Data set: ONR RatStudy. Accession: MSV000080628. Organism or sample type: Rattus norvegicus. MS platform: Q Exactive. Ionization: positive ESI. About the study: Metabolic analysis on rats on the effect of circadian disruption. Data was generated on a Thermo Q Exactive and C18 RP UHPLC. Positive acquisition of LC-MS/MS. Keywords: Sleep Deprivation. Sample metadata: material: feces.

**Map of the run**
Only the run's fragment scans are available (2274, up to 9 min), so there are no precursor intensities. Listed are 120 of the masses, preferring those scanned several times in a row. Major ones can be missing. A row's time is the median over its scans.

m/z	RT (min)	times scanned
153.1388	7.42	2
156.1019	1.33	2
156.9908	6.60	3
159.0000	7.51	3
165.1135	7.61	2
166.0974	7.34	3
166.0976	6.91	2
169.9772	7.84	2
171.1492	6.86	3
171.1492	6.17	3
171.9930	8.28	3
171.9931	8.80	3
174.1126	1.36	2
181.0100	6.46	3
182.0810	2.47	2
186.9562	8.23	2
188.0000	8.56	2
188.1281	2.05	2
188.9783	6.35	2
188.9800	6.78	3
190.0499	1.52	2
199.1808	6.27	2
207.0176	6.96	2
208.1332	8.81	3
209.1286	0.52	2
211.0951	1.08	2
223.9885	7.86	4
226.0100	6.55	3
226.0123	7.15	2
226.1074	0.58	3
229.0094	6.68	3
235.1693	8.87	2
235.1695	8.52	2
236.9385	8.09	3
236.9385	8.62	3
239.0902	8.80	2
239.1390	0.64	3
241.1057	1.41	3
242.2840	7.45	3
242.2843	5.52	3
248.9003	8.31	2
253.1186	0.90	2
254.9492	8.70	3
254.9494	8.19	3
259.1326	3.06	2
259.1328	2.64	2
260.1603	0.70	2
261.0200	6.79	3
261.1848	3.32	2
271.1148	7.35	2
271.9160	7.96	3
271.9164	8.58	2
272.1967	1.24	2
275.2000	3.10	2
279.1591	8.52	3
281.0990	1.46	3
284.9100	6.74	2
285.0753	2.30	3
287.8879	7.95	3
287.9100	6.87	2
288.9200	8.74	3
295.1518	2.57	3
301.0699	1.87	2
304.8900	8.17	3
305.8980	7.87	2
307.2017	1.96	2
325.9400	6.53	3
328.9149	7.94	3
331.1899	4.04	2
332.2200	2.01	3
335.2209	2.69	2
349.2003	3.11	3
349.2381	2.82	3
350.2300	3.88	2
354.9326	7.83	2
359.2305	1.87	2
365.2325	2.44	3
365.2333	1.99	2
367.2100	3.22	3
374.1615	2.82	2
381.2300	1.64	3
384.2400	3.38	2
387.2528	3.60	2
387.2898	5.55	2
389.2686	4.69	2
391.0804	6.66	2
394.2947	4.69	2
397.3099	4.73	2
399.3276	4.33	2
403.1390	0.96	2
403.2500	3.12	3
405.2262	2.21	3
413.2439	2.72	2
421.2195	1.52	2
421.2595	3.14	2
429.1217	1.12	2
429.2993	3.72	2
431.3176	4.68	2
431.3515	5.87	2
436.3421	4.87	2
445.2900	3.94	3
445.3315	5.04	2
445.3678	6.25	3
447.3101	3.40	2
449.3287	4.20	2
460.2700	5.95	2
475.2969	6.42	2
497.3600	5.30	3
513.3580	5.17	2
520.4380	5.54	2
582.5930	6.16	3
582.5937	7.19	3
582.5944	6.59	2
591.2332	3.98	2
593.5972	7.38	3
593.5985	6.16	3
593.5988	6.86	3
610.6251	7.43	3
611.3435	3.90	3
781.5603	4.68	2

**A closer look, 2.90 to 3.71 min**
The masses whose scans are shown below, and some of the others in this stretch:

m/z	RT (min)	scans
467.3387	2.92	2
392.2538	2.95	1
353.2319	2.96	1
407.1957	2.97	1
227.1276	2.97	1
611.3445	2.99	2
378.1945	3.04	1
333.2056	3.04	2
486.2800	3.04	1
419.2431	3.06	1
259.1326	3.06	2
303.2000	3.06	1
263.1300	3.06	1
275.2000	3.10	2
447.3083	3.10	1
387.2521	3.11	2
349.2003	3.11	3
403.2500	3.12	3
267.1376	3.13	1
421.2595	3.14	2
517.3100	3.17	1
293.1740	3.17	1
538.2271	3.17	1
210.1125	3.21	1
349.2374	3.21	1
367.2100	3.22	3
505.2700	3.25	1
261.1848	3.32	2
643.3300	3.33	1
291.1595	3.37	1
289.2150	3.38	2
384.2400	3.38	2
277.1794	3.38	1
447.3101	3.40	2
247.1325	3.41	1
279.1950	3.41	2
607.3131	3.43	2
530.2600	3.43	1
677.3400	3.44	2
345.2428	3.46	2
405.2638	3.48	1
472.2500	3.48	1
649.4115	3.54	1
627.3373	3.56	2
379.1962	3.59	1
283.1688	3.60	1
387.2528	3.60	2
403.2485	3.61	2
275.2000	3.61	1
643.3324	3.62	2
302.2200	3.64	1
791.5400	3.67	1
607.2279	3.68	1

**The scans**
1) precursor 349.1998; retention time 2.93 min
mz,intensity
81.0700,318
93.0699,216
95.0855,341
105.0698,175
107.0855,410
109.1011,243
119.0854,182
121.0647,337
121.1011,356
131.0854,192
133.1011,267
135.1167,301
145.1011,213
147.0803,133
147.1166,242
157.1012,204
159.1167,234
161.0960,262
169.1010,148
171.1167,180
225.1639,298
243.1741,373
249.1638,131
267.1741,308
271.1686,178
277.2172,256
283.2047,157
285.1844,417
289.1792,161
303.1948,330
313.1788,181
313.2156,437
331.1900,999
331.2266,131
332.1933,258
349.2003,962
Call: Ion C20H29O5+, likely [M+H]+ of C20H28O5; structure open. Confidence 0.81.
Structure candidates for C20H28O5 [M+H]+, most likely first:
  CC(=O)OC1CCC2(C)C(C1)CC1OC3OC(=O)C4(C)CCC2C1C34 (5%)
  Gibberellin A53, C=C1CC23CC1(O)CCC2C1(C)CCCC(C)(C(=O)O)C1C3C(=O)O (5%)
  none of these (90%)

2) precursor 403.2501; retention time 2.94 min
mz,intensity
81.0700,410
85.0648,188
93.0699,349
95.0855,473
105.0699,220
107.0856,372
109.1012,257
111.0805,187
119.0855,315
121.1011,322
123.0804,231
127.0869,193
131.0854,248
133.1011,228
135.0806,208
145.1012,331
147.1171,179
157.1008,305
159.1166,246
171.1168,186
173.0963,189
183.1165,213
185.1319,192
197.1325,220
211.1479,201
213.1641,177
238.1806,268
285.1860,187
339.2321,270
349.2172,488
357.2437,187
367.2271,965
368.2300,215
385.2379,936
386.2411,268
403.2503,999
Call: Best ion formula, uncertain: C24H35O5+. Confidence 0.89. Class: Steroids and steroid derivatives.

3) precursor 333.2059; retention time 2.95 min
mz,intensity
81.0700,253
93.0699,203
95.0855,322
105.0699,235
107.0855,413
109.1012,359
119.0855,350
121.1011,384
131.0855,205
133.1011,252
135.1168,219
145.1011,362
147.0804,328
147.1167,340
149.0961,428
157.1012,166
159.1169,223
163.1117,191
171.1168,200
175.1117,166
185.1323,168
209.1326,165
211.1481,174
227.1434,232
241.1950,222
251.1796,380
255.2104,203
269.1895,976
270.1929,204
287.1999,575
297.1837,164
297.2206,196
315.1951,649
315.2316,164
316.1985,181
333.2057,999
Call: Composition C20H29O4+; not identified further. Confidence 1.00. Class: Prenol lipids.

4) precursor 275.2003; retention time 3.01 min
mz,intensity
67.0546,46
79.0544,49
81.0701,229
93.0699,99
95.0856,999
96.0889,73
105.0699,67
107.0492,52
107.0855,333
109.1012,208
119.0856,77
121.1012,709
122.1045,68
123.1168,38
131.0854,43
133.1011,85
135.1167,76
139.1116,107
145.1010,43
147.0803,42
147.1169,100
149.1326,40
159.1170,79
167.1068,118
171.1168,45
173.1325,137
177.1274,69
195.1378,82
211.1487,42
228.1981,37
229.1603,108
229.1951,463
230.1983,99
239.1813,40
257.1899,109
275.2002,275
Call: Composition C18H27O2+; not identified further. Confidence 1.00.

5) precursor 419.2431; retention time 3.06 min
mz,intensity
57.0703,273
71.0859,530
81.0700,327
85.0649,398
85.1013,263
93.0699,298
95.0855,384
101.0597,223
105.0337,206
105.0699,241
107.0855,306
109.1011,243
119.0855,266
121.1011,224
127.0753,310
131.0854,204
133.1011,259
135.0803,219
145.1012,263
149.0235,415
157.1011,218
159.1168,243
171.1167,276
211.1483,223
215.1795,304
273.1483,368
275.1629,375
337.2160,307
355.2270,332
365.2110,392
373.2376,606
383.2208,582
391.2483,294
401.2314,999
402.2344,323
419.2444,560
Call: Composition C24H35O6+; not identified further. Confidence 0.96.

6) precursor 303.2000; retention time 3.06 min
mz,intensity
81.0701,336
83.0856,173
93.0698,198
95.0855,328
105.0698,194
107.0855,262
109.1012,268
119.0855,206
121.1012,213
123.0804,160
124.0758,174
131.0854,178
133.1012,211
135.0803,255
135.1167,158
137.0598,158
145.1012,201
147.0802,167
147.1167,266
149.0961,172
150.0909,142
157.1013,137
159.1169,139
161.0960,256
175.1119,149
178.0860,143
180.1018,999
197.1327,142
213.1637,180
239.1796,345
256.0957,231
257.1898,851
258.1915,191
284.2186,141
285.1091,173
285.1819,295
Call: By mass alone: 109.1012 C8H13+, 95.0855 C7H11+, 93.0698 C7H9+, 83.0856 C6H11+, 81.0701 C6H9+.

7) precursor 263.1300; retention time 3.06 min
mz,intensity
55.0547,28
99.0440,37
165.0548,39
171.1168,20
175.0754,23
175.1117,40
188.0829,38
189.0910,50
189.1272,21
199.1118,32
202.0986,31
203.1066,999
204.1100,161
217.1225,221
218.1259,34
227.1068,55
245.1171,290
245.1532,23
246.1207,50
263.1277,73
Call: Composition C15H19O4+; not identified further. Confidence 1.00.

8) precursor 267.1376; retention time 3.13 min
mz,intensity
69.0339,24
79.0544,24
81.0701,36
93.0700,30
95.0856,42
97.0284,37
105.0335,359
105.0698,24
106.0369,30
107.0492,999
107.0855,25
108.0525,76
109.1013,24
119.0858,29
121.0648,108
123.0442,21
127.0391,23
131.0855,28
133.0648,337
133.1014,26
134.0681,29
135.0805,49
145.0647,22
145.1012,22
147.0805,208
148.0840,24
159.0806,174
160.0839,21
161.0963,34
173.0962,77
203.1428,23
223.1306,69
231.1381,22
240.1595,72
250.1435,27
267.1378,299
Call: Composition C18H19O2+; not identified further. Confidence 1.00.

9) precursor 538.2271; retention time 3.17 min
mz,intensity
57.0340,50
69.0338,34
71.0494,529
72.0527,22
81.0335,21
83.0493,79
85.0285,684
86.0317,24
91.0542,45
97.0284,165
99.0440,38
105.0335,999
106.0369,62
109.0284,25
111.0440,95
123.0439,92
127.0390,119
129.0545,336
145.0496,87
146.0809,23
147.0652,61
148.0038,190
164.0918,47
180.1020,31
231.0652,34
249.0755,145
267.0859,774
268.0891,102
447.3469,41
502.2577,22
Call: Ion C26H36NO11+, likely [M+NH4]+ of C26H32O11; structure open. Confidence 0.99.

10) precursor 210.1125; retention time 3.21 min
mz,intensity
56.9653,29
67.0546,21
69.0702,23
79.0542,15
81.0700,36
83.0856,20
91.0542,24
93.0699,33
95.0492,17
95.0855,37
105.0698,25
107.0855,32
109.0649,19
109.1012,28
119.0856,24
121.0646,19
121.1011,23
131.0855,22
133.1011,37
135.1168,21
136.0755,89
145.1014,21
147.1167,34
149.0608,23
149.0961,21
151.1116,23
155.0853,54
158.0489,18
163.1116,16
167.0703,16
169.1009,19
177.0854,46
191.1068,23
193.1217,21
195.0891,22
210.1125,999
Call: Ion C11H16NO3+, likely [M+H]+ of C11H15NO3; structure open. Confidence 0.75.

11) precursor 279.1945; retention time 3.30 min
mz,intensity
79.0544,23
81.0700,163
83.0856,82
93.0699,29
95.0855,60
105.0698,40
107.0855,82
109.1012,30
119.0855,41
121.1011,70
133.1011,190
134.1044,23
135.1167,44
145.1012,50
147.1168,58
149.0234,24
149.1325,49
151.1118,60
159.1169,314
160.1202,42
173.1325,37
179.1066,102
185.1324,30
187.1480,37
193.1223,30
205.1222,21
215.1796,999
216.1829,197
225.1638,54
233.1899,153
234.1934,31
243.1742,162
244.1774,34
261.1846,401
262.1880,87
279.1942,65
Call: Level 3: related to the [M+H]+ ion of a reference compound, CC(C)=CCCC(C)C1CCC(C)C12CC=C(C(=O)O)C(O)C2, with -C3H6 (-42.0470 Da). Ion C17H27O3+, neutral C17H26O3. The formula is firmer than the structure.

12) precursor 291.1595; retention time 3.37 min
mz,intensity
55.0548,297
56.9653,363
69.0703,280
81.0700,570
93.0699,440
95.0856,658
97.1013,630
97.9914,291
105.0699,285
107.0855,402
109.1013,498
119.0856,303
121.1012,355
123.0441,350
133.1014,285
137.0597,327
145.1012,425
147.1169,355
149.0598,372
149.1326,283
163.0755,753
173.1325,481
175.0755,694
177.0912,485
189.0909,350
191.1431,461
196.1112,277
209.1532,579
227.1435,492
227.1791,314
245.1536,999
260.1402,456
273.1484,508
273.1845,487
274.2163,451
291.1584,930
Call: Composition C17H23O4+; not identified further. Confidence 1.00.

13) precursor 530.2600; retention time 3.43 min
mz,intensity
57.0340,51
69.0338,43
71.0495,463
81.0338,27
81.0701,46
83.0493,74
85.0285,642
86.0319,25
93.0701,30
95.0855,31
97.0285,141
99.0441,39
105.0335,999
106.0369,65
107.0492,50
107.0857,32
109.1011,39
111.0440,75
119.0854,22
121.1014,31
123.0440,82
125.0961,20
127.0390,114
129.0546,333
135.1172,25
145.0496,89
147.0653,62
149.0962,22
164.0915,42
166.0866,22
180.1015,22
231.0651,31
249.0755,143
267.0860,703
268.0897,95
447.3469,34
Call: Ion C25H40NO11+, likely [M+NH4]+ of C25H36O11; structure open. Confidence 0.98.

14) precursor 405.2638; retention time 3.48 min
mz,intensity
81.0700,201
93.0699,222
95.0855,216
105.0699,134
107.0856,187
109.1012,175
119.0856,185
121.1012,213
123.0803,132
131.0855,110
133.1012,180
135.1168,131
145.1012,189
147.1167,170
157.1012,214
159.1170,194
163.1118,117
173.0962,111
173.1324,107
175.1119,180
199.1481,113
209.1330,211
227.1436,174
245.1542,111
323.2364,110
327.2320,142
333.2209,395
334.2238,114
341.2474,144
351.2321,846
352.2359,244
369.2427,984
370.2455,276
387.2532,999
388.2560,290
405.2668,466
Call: Level 3: related to the [M+H]+ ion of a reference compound, CC(CCC(=O)O)C1CCC2C3C(=O)CC4CC(=O)CCC4(C)C3CCC12C, with +O (+15.9949 Da). Likely C24H36O5, observed as [M+H]+. The link is tentative.

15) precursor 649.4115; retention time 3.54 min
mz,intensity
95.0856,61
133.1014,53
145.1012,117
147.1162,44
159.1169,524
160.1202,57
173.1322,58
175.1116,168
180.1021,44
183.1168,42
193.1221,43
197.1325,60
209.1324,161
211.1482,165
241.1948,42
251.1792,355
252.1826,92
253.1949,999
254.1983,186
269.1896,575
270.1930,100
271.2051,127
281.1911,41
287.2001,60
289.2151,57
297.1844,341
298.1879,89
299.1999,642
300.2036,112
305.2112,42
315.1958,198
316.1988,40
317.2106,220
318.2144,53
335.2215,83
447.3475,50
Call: By mass alone: 173.1322 C13H17+, 159.1169 C12H15+, 145.1012 C11H13+, 95.0856 C7H11+.

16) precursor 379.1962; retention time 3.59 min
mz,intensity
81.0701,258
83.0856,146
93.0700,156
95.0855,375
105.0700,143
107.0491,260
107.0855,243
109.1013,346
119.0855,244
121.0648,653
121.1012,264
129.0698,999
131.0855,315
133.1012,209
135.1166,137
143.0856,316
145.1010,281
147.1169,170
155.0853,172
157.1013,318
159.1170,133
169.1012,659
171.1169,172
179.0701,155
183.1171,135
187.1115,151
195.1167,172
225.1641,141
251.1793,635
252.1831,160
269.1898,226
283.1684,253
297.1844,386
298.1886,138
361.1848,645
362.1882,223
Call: Candidate ion formulas, none certain: C18H27N4O5+ 0.16. Mass differences fit H2O to 361.1848. By mass alone: 169.1012 C13H13+, 157.1013 C12H13+, 129.0698 C10H9+, 109.1013 C8H13+, 95.0855 C7H11+.

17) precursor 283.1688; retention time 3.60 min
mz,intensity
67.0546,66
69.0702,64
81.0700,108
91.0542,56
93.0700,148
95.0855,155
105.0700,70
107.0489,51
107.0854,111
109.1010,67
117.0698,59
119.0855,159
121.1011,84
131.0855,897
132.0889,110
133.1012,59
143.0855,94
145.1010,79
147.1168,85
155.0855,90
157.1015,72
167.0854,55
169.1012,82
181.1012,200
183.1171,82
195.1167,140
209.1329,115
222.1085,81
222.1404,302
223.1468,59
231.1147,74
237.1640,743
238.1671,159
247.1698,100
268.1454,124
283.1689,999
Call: Composition C19H23O2+; not identified further. Confidence 0.99.

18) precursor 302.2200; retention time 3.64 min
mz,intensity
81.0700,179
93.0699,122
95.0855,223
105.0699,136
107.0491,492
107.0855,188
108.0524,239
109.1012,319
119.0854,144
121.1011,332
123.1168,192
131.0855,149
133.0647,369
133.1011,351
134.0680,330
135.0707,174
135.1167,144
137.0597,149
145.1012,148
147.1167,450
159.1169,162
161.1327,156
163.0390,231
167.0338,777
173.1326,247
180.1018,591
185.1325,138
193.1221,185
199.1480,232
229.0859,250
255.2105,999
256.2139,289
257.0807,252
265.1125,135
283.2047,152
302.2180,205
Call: By mass alone: 147.1167 C11H15+, 123.1168 C9H15+, 109.1012 C8H13+, 107.0855 C8H11+, 95.0855 C7H11+.

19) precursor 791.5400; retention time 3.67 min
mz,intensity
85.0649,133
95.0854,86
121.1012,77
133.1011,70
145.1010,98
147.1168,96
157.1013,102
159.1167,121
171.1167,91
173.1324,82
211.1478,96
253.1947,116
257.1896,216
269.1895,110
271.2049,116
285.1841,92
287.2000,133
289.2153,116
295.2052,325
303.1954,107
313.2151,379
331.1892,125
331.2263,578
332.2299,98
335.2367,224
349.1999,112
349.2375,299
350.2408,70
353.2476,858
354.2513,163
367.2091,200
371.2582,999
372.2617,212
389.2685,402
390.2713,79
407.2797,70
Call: By mass alone: 171.1167 C13H15+, 159.1167 C12H15+, 157.1013 C12H13+, 147.1168 C11H15+, 145.1010 C11H13+.

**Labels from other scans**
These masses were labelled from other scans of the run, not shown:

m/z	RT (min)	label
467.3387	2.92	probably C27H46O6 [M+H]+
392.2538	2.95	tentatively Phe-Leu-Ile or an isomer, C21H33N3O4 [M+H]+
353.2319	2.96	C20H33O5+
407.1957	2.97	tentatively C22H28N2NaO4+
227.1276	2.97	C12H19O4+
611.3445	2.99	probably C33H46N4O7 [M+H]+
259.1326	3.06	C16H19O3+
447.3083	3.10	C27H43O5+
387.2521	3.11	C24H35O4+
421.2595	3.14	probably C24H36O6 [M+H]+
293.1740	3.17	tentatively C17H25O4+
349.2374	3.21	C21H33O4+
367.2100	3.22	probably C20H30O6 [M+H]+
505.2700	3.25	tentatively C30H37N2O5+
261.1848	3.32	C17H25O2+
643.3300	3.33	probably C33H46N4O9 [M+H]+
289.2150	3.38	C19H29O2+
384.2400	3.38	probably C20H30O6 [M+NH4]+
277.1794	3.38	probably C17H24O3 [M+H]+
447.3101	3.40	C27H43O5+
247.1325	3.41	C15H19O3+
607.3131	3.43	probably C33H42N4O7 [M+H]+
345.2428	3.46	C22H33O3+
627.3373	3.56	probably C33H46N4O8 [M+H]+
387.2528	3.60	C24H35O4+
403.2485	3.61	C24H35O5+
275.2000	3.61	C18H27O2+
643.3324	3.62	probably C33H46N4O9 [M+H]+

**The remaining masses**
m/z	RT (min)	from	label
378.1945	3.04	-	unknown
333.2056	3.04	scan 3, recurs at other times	C20H29O4+ (perhaps background, or a peak's tail)
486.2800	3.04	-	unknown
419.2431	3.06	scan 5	C24H35O6+
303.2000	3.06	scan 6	unknown
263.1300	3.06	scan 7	C15H19O4+
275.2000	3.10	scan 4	C18H27O2+
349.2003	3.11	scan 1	probably C20H28O5 [M+H]+
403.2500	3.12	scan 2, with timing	probably [M+H-H2O]+ of the molecule that gives 421.2595 (C24H36O6)
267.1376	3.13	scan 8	C18H19O2+
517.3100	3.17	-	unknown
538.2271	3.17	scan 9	probably C26H32O11 [M+NH4]+
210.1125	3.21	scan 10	probably C11H15NO3 [M+H]+
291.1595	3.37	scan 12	C17H23O4+
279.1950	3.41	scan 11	probably C17H26O3 [M+H]+
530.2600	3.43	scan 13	probably C25H36O11 [M+NH4]+
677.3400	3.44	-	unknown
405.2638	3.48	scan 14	probably C24H36O5 [M+H]+
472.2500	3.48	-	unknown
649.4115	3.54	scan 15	unknown
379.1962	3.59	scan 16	unknown
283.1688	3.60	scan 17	C19H23O2+
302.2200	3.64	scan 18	unknown
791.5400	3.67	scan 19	unknown
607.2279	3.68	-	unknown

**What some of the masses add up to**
- At 3.14 min, 2 masses probably come from one molecule, C24H36O6: 421.2595 [M+H]+ and 403.2500 [M+H-H2O]+.